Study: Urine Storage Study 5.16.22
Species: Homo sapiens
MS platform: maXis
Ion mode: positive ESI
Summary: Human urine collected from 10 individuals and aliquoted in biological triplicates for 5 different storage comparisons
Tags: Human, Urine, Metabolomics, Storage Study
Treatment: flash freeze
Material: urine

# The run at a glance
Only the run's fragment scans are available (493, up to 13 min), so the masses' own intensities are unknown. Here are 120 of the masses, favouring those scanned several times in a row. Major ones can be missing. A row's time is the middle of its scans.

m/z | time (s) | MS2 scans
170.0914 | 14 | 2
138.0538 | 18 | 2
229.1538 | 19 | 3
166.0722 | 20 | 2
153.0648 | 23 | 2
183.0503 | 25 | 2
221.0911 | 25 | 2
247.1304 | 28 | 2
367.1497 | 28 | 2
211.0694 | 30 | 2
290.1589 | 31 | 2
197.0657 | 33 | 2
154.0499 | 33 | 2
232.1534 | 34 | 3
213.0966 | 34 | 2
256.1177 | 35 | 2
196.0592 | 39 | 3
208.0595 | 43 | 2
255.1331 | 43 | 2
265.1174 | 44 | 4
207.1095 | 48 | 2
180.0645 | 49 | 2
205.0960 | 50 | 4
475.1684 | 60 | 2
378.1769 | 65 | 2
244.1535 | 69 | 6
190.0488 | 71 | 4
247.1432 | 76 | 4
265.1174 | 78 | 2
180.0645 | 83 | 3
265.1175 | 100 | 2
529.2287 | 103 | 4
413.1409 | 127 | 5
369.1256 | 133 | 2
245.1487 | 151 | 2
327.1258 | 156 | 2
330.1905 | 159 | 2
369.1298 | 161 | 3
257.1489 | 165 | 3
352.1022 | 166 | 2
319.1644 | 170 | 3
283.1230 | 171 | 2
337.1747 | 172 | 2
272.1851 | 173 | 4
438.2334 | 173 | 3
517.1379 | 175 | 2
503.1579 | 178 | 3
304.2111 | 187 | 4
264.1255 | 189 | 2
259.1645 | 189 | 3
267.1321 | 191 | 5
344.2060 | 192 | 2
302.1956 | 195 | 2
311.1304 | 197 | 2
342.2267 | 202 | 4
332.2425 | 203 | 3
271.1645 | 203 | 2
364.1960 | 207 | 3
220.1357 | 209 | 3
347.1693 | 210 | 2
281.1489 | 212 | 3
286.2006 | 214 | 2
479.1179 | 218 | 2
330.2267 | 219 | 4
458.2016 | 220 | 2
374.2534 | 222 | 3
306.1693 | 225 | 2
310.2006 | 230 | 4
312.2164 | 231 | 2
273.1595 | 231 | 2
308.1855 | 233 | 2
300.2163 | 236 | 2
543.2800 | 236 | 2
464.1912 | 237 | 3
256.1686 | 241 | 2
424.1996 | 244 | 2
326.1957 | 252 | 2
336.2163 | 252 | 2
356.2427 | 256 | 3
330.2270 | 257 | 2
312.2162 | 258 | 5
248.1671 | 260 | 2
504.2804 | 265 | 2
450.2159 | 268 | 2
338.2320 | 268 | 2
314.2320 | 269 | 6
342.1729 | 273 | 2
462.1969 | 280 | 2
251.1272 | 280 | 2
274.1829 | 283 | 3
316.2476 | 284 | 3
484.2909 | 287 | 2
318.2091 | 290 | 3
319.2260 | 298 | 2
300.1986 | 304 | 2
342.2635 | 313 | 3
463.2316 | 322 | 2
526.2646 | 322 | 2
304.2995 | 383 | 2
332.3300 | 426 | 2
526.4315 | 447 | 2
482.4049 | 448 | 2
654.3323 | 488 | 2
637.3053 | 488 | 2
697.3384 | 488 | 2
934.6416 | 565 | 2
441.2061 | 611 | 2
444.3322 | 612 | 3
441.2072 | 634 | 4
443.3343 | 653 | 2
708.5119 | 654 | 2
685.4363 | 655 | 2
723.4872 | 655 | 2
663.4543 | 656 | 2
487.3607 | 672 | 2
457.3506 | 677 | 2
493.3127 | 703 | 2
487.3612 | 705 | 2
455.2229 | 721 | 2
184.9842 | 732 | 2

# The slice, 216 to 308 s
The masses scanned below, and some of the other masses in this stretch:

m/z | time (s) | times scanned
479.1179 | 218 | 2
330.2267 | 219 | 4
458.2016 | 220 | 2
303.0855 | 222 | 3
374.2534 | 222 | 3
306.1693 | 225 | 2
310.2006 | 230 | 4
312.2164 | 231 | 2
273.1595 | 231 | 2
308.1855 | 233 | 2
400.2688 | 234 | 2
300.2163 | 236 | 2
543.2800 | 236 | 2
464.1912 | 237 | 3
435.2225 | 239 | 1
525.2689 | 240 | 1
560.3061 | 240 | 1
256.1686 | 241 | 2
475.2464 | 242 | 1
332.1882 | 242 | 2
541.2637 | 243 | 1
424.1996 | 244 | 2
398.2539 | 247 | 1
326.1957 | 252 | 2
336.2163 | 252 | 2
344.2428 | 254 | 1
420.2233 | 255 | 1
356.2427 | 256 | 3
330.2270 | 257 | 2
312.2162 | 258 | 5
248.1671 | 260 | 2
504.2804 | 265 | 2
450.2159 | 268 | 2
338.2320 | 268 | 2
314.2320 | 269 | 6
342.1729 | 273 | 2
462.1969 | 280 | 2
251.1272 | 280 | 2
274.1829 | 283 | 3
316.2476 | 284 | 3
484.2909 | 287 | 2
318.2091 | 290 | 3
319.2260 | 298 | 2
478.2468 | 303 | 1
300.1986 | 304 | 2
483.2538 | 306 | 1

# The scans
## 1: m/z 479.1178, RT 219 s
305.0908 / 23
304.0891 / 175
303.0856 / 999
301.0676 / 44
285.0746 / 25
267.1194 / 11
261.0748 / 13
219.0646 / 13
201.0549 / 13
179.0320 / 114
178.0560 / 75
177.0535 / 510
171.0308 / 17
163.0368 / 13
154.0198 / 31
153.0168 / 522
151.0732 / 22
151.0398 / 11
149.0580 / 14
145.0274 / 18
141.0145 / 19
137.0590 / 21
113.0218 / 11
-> The ion is C22H23O12+.

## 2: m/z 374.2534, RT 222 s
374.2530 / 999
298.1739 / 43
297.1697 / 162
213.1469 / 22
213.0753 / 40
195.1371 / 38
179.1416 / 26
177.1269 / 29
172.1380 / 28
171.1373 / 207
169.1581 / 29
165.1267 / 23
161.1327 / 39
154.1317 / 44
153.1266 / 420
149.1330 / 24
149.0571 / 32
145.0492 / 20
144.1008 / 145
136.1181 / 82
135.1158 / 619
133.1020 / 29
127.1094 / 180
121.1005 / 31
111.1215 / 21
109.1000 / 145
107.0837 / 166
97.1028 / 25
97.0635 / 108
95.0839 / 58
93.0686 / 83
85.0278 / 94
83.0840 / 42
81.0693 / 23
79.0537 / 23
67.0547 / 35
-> Likely formula C19H35NO6 ([M+H]+, ion C19H36NO6+). (p = 0.80).
Candidates for C19H35NO6 [M+H]+, with the chance of each:
  CCCCCC(O)C1CCC(CC(=O)OC(CC(=O)[O-])C[N+](C)(C)C)O1 (in silico) (0.12)
  something else (0.88)
Peaks:
  83.0840 C6H11+
  85.0278 C4H5O2+
  93.0686 C7H9+
  95.0839 C7H11+
  97.0635 C6H9O+
  107.0837 C8H11+
  109.1000 C8H13+
  121.1005 C9H13+
  135.1158 C10H15+
  144.1008 C7H14NO2+
  153.1266 C10H17O+
  169.1581 C11H21O+
  171.1373 C10H19O2+
  179.1416 C12H19O+ (C7H17NO5 lost)
  195.1371 C12H19O2+ (C7H17NO4 lost)
  374.2530 C19H36NO6+ (precursor)

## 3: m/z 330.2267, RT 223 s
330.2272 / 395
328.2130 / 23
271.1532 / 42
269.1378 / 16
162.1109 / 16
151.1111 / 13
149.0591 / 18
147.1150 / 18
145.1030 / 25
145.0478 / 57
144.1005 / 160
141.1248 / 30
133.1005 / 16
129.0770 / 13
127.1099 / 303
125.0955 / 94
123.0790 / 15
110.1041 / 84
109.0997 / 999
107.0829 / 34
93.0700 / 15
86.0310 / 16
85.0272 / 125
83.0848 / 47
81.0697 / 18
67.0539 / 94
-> Likely formula C17H31NO5 ([M+H]+, ion C17H32NO5+). (p = 0.70).
Peaks:
  67.0539 C5H7+
  83.0848 C6H11+
  85.0272 C4H5O2+
  109.0997 C8H13+
  125.0955 C8H13O+
  127.1099 C8H15O+
  144.1005 C7H14NO2+ (C10H18O3 lost)
  145.0478 C6H9O4+ (C11H23NO lost)
  271.1532 C14H23O5+ (C3H9N lost)
  330.2272 C17H32NO5+ (precursor)

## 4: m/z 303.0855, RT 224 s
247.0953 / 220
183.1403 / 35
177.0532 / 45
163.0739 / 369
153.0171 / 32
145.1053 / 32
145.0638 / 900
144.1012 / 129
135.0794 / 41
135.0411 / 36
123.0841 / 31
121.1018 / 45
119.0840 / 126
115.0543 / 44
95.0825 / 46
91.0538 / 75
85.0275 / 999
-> Ion formula probably C16H15O6+. (p = 0.75).
Peaks:
  85.0275 C4H5O2+
  91.0538 C7H7+
  119.0840 C9H11+ (C7H4O6 lost)
  135.0794 C9H11O+ (C7H4O5 lost)
  145.0638 C10H9O+ (C6H6O5 lost)
  163.0739 C10H11O2+ (C6H4O4 lost)
  177.0532 C10H9O3+ (C6H6O3 lost)
  247.0953 C14H15O4+ (C2O2 lost)

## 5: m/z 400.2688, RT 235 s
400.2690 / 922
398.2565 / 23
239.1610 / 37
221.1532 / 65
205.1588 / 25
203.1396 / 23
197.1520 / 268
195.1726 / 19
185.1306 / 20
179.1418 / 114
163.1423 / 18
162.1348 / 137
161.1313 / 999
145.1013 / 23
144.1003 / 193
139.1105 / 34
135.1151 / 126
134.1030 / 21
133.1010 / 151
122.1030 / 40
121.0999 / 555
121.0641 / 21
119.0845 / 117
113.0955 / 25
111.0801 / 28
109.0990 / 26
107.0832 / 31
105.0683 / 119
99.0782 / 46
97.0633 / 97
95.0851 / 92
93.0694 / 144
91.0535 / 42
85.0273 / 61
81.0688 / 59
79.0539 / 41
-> Small ions: 161.1313 C12H17+, 135.1151 C10H15+, 121.0999 C9H13+, 119.0845 C9H11+, 105.0683 C8H9+, 95.0851 C7H11+, 93.0694 C7H9+, 85.0273 C4H5O2+, 81.0688 C6H9+. No confident formula. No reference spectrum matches.

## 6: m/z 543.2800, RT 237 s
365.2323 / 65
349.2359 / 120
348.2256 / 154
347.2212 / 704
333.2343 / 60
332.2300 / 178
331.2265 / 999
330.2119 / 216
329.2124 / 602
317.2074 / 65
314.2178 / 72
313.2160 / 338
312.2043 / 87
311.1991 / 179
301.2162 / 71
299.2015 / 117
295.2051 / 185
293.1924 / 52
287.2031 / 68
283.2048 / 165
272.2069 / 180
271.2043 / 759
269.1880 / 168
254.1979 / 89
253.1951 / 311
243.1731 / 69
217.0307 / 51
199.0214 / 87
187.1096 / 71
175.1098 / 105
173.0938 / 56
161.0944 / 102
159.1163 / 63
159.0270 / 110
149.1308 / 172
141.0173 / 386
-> Small ions: 159.1163 C12H15+, 149.1308 C11H17+. No confident formula. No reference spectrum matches.

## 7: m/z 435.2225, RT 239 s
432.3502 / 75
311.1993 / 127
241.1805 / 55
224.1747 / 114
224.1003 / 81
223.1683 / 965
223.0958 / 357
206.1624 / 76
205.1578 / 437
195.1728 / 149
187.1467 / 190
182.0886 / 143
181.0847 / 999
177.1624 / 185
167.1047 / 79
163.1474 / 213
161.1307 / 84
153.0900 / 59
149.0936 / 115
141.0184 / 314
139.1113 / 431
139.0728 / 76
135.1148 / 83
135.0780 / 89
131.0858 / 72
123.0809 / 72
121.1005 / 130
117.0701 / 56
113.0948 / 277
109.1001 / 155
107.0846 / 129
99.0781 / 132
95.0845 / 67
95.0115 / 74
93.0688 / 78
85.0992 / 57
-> Likely formula C20H34O10 ([M+H]+, ion C20H35O10+). (p = 0.87).
Peaks:
  93.0688 C7H9+
  95.0115 C5H3O2+
  95.0845 C7H11+
  107.0846 C8H11+
  109.1001 C8H13+
  113.0948 C7H13O+
  121.1005 C9H13+
  135.1148 C10H15+
  139.1113 C9H15O+
  153.0900 C9H13O2+
  161.1307 C12H17+
  163.1474 C12H19+
  167.1047 C10H15O2+
  177.1624 C13H21+
  181.0847 C10H13O3+
  187.1467 C14H19+
  195.1728 C13H23O+
  205.1578 C14H21O+
  223.0958 C12H15O4+
  223.1683 C14H23O2+

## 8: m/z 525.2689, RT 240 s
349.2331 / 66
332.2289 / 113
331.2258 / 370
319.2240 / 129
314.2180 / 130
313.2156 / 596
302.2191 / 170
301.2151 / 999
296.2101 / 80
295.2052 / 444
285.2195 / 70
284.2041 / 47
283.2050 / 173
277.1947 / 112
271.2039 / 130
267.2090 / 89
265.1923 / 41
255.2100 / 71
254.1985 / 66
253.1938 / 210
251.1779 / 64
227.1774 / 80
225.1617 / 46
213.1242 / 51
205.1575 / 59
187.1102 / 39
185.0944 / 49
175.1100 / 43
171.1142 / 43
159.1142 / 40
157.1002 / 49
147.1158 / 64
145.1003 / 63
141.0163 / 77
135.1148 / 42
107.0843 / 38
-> Likely formula C27H40O10 ([M+H]+, ion C27H41O10+). (p = 0.79). Likely class: Steroids and steroid derivatives.
Candidates for C27H40O10 [M+H]+, with the chance of each:
  CC12CC(=O)C3C(CCC4CC(O)CCC43C)C1CCC2C(=O)COC1OC(C(=O)O)C(O)C(O)C1O (0.08)
  CC12CC(=O)C3C(CCC4CC(OC5OC(C(=O)O)C(O)C(O)C5O)CCC43C)C1CCC2C(=O)CO (0.07)
  CC12CCC(=O)CC1CCC1C2CCC2(C)C1CCC2(O)C(=O)COC1OC(C(=O)O)C(O)C(O)C1O (in silico) (0.03)
  something else (0.82)
Peaks:
  135.1148 C10H15+
  141.0163 C6H5O4+
  145.1003 C11H13+
  147.1158 C11H15+
  157.1002 C12H13+
  175.1100 C12H15O+
  185.0944 C13H13O+
  205.1575 C14H21O+
  225.1617 C17H21+
  227.1774 C17H23+
  251.1779 C19H23+
  253.1938 C19H25+
  265.1923 C20H25+
  267.2090 C20H27+
  271.2039 C19H27O+
  285.2195 C20H29O+
  301.2151 C20H29O2+
  319.2240 C20H31O3+
  331.2258 C21H31O3+ (C6H10O7 lost)
  349.2331 C21H33O4+ (C6H8O6 lost)

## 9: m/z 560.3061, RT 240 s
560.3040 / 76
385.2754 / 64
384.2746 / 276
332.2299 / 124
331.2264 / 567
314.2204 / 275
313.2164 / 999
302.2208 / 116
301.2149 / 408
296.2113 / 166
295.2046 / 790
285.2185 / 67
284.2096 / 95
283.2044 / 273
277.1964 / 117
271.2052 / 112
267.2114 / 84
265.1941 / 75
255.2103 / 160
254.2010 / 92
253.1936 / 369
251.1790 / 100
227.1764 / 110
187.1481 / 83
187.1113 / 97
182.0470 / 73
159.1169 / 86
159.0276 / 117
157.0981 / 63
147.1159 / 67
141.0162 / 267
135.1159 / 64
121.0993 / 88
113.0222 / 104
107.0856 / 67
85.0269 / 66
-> The ion is C27H46NO11+. (p = 0.92). Likely class: Steroids and steroid derivatives.
Peaks:
  85.0269 C4H5O2+
  107.0856 C8H11+
  113.0222 C5H5O3+
  121.0993 C9H13+
  135.1159 C10H15+
  141.0162 C6H5O4+
  147.1159 C11H15+
  159.0276 C6H7O5+
  227.1764 C17H23+
  253.1936 C19H25+
  265.1941 C20H25+
  283.2044 C20H27O+
  285.2185 C20H29O+
  295.2046 C21H27O+
  296.2113 C21H28O+•
  301.2149 C20H29O2+
  331.2264 C24H29N+•
  560.3040 C27H46NO11+ (precursor)

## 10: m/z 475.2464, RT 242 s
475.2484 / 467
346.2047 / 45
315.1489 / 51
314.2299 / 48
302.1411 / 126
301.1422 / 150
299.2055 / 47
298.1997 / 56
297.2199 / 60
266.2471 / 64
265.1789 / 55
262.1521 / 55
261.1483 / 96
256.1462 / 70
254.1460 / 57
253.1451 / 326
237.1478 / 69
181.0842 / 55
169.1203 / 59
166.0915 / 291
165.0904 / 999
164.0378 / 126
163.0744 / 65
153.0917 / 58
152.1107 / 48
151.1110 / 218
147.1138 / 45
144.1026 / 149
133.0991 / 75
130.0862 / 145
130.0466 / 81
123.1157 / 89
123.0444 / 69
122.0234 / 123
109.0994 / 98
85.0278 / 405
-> Likely formula C22H38N2O7S ([M+H]+, ion C22H39N2O7S+). This scan alone may not settle the call. (p = 0.74).
Candidates for C22H38N2O7S [M+H]+, with the chance of each:
  CCCCCC=CC(CC(=O)OC(CC(=O)[O-])C[N+](C)(C)C)SCC(NC(C)=O)C(=O)O (in silico) (0.12)
  something else (0.88)
Peaks:
  85.0278 C4H5O2+
  109.0994 C8H13+
  122.0234 C6H4NO2+
  123.1157 C9H15+
  133.0991 C10H13+
  151.1110 C10H15O+
  163.0744 C10H11O2+
  165.0904 C10H13O2+
  169.1203 C10H17O2+
  181.0842 C10H13O3+
  237.1478 C14H21O3+
  253.1451 C11H25O4S+
  261.1483 C13H25O3S+
  265.1789 C16H25O3+
  266.2471 C17H32NO+
  297.2199 C21H29O+
  298.1997 C16H28NO4+ (C6H11NO3S lost)
  302.1411 C14H24NO4S+ (C8H15NO3 lost)
  314.2299 C17H32NO4+ (C5H7NO3S lost)
  475.2484 C22H39N2O7S+ (precursor)

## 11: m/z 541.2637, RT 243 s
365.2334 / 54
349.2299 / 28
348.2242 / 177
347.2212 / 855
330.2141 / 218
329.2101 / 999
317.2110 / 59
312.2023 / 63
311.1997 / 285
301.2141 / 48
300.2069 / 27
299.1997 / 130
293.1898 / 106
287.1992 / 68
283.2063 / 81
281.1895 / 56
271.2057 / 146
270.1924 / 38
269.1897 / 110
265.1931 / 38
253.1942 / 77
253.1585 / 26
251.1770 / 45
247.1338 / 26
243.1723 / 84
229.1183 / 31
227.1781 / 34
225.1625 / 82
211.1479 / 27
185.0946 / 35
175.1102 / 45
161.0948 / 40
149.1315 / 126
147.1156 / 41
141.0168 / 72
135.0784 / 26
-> The ion is C27H41O11+. This scan alone may not settle the call.

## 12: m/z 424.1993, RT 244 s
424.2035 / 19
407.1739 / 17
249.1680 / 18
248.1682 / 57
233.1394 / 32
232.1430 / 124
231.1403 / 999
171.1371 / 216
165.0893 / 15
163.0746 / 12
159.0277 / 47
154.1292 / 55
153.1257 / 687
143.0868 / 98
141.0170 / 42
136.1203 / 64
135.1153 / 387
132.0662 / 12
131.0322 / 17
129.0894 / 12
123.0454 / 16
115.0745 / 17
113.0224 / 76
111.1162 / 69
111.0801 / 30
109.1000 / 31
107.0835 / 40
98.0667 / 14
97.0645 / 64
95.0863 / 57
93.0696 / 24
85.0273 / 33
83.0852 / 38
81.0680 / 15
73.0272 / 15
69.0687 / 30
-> Small ions: 171.1371 C10H19O2+, 135.1153 C10H15+, 113.0224 C5H5O3+, 111.1162 C8H15+, 97.0645 C6H9O+. No confident formula. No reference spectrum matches.

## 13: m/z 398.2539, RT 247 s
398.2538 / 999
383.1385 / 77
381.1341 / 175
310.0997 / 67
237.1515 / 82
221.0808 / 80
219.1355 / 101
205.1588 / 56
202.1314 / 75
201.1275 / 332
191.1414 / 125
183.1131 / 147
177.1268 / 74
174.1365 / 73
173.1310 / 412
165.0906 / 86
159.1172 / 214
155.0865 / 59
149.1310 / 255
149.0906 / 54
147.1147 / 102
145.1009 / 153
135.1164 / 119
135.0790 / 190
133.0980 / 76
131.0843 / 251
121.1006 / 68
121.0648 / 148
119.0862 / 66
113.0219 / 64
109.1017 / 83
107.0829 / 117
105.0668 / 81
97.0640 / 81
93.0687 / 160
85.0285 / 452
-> Small ions: 173.1310 C13H17+, 149.1310 C11H17+, 149.0906 C5H13N2O3+, 147.1147 C11H15+, 145.1009 C11H13+, 135.1164 C10H15+, 131.0843 C10H11+, 121.1006 C9H13+, 113.0219 C5H5O3+, 93.0687 C7H9+, 85.0285 C4H5O2+. No confident formula. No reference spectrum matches.

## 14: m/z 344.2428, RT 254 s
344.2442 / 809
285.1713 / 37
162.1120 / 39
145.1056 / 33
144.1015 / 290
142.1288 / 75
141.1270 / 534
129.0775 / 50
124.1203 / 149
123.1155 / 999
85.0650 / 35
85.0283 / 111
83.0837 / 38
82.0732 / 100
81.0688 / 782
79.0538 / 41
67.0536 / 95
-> Formula candidates: C18H34NO5+, score 0.82. If right, neutral C18H33NO5, [M+H]+. Assuming C18H34NO5+: fragment formulas: 144.1015 C7H14NO2+, 141.1270 C9H17O+, 123.1155 C9H15+, 85.0283 C4H5O2+, 81.0688 C6H9+, 79.0538 C6H7+, 67.0536 C5H7+. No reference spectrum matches.

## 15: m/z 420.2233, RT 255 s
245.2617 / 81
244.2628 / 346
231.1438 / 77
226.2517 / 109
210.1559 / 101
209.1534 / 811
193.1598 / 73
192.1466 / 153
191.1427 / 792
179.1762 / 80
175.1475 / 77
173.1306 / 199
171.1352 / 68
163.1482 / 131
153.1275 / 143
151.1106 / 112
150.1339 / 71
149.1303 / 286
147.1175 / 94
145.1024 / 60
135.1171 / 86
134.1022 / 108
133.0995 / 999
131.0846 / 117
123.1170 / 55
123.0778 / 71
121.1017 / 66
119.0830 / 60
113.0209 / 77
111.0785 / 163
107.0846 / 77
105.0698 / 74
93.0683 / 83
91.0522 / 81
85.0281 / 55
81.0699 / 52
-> Small ions: 173.1306 C13H17+, 151.1106 C10H15O+, 149.1303 C11H17+, 133.0995 C10H13+, 131.0846 C10H11+, 107.0846 C8H11+, 105.0698 C8H9+, 93.0683 C7H9+, 85.0281 C4H5O2+, 81.0699 C6H9+. No confident formula. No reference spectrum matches.

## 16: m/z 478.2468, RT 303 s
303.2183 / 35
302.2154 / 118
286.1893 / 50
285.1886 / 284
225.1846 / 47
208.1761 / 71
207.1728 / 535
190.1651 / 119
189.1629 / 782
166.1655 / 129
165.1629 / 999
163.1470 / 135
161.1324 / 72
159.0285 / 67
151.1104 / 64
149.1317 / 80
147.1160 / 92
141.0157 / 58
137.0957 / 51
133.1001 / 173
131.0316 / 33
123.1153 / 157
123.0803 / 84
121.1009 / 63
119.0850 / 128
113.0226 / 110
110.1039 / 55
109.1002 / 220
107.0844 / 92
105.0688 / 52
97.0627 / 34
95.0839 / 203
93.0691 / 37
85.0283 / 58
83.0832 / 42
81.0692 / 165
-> Losses from the precursor: C6H8O6 to 302.2154. Small ions: 165.1629 C12H21+, 163.1470 C12H19+, 149.1317 C11H17+, 147.1160 C11H15+, 137.0957 C9H13O+, 133.1001 C10H13+, 123.1153 C9H15+, 123.0803 C8H11O+, 121.1009 C9H13+, 119.0850 C9H11+, 113.0226 C5H5O3+, 109.1002 C8H13+, 107.0844 C8H11+, 105.0688 C8H9+, 95.0839 C7H11+, 85.0283 C4H5O2+, 81.0692 C6H9+. No confident formula. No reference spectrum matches.

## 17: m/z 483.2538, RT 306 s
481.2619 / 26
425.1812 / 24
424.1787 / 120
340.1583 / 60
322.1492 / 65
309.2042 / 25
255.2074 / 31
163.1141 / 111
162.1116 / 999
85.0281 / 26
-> Losses from the precursor: C3H9N to 424.1787. Small ions: 162.1116 C7H16NO3+. No confident formula. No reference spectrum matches.

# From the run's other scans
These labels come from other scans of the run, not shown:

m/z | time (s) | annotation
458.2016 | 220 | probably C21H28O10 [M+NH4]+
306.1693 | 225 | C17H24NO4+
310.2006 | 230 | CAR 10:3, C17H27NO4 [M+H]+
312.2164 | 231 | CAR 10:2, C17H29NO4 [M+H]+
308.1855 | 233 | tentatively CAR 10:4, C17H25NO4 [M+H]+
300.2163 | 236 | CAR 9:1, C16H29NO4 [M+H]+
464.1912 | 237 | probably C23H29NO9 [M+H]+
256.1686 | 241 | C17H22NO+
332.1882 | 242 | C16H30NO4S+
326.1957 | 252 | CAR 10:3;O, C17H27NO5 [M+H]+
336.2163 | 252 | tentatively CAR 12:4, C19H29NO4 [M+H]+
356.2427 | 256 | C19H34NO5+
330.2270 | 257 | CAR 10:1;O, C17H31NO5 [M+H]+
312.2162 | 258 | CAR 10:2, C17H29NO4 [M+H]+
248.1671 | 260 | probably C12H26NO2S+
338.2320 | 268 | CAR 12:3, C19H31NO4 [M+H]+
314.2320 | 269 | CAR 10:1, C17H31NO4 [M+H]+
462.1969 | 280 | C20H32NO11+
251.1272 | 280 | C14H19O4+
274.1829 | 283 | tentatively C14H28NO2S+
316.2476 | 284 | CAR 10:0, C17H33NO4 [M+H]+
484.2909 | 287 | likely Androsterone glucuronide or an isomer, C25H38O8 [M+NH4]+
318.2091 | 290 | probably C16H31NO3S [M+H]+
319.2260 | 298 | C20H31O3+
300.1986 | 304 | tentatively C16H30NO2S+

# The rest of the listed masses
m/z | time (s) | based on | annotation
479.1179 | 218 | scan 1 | probably C22H23O12+
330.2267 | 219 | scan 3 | probably C17H31NO5 [M+H]+
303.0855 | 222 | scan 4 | tentatively C16H15O6+
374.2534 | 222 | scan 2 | probably C19H35NO6 [M+H]+
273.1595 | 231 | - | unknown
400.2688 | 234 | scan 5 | unknown
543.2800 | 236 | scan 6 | unknown
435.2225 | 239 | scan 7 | probably C20H34O10 [M+H]+
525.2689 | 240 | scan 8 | probably C27H40O10 [M+H]+
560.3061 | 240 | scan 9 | C27H46NO11+
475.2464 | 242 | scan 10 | probably C22H38N2O7S [M+H]+
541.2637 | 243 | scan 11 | probably C27H41O11+
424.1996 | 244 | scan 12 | unknown
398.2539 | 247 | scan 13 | unknown
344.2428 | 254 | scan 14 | unknown
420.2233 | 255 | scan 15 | unknown
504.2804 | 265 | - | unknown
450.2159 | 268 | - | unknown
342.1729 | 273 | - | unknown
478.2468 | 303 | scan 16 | unknown
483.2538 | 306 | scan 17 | unknown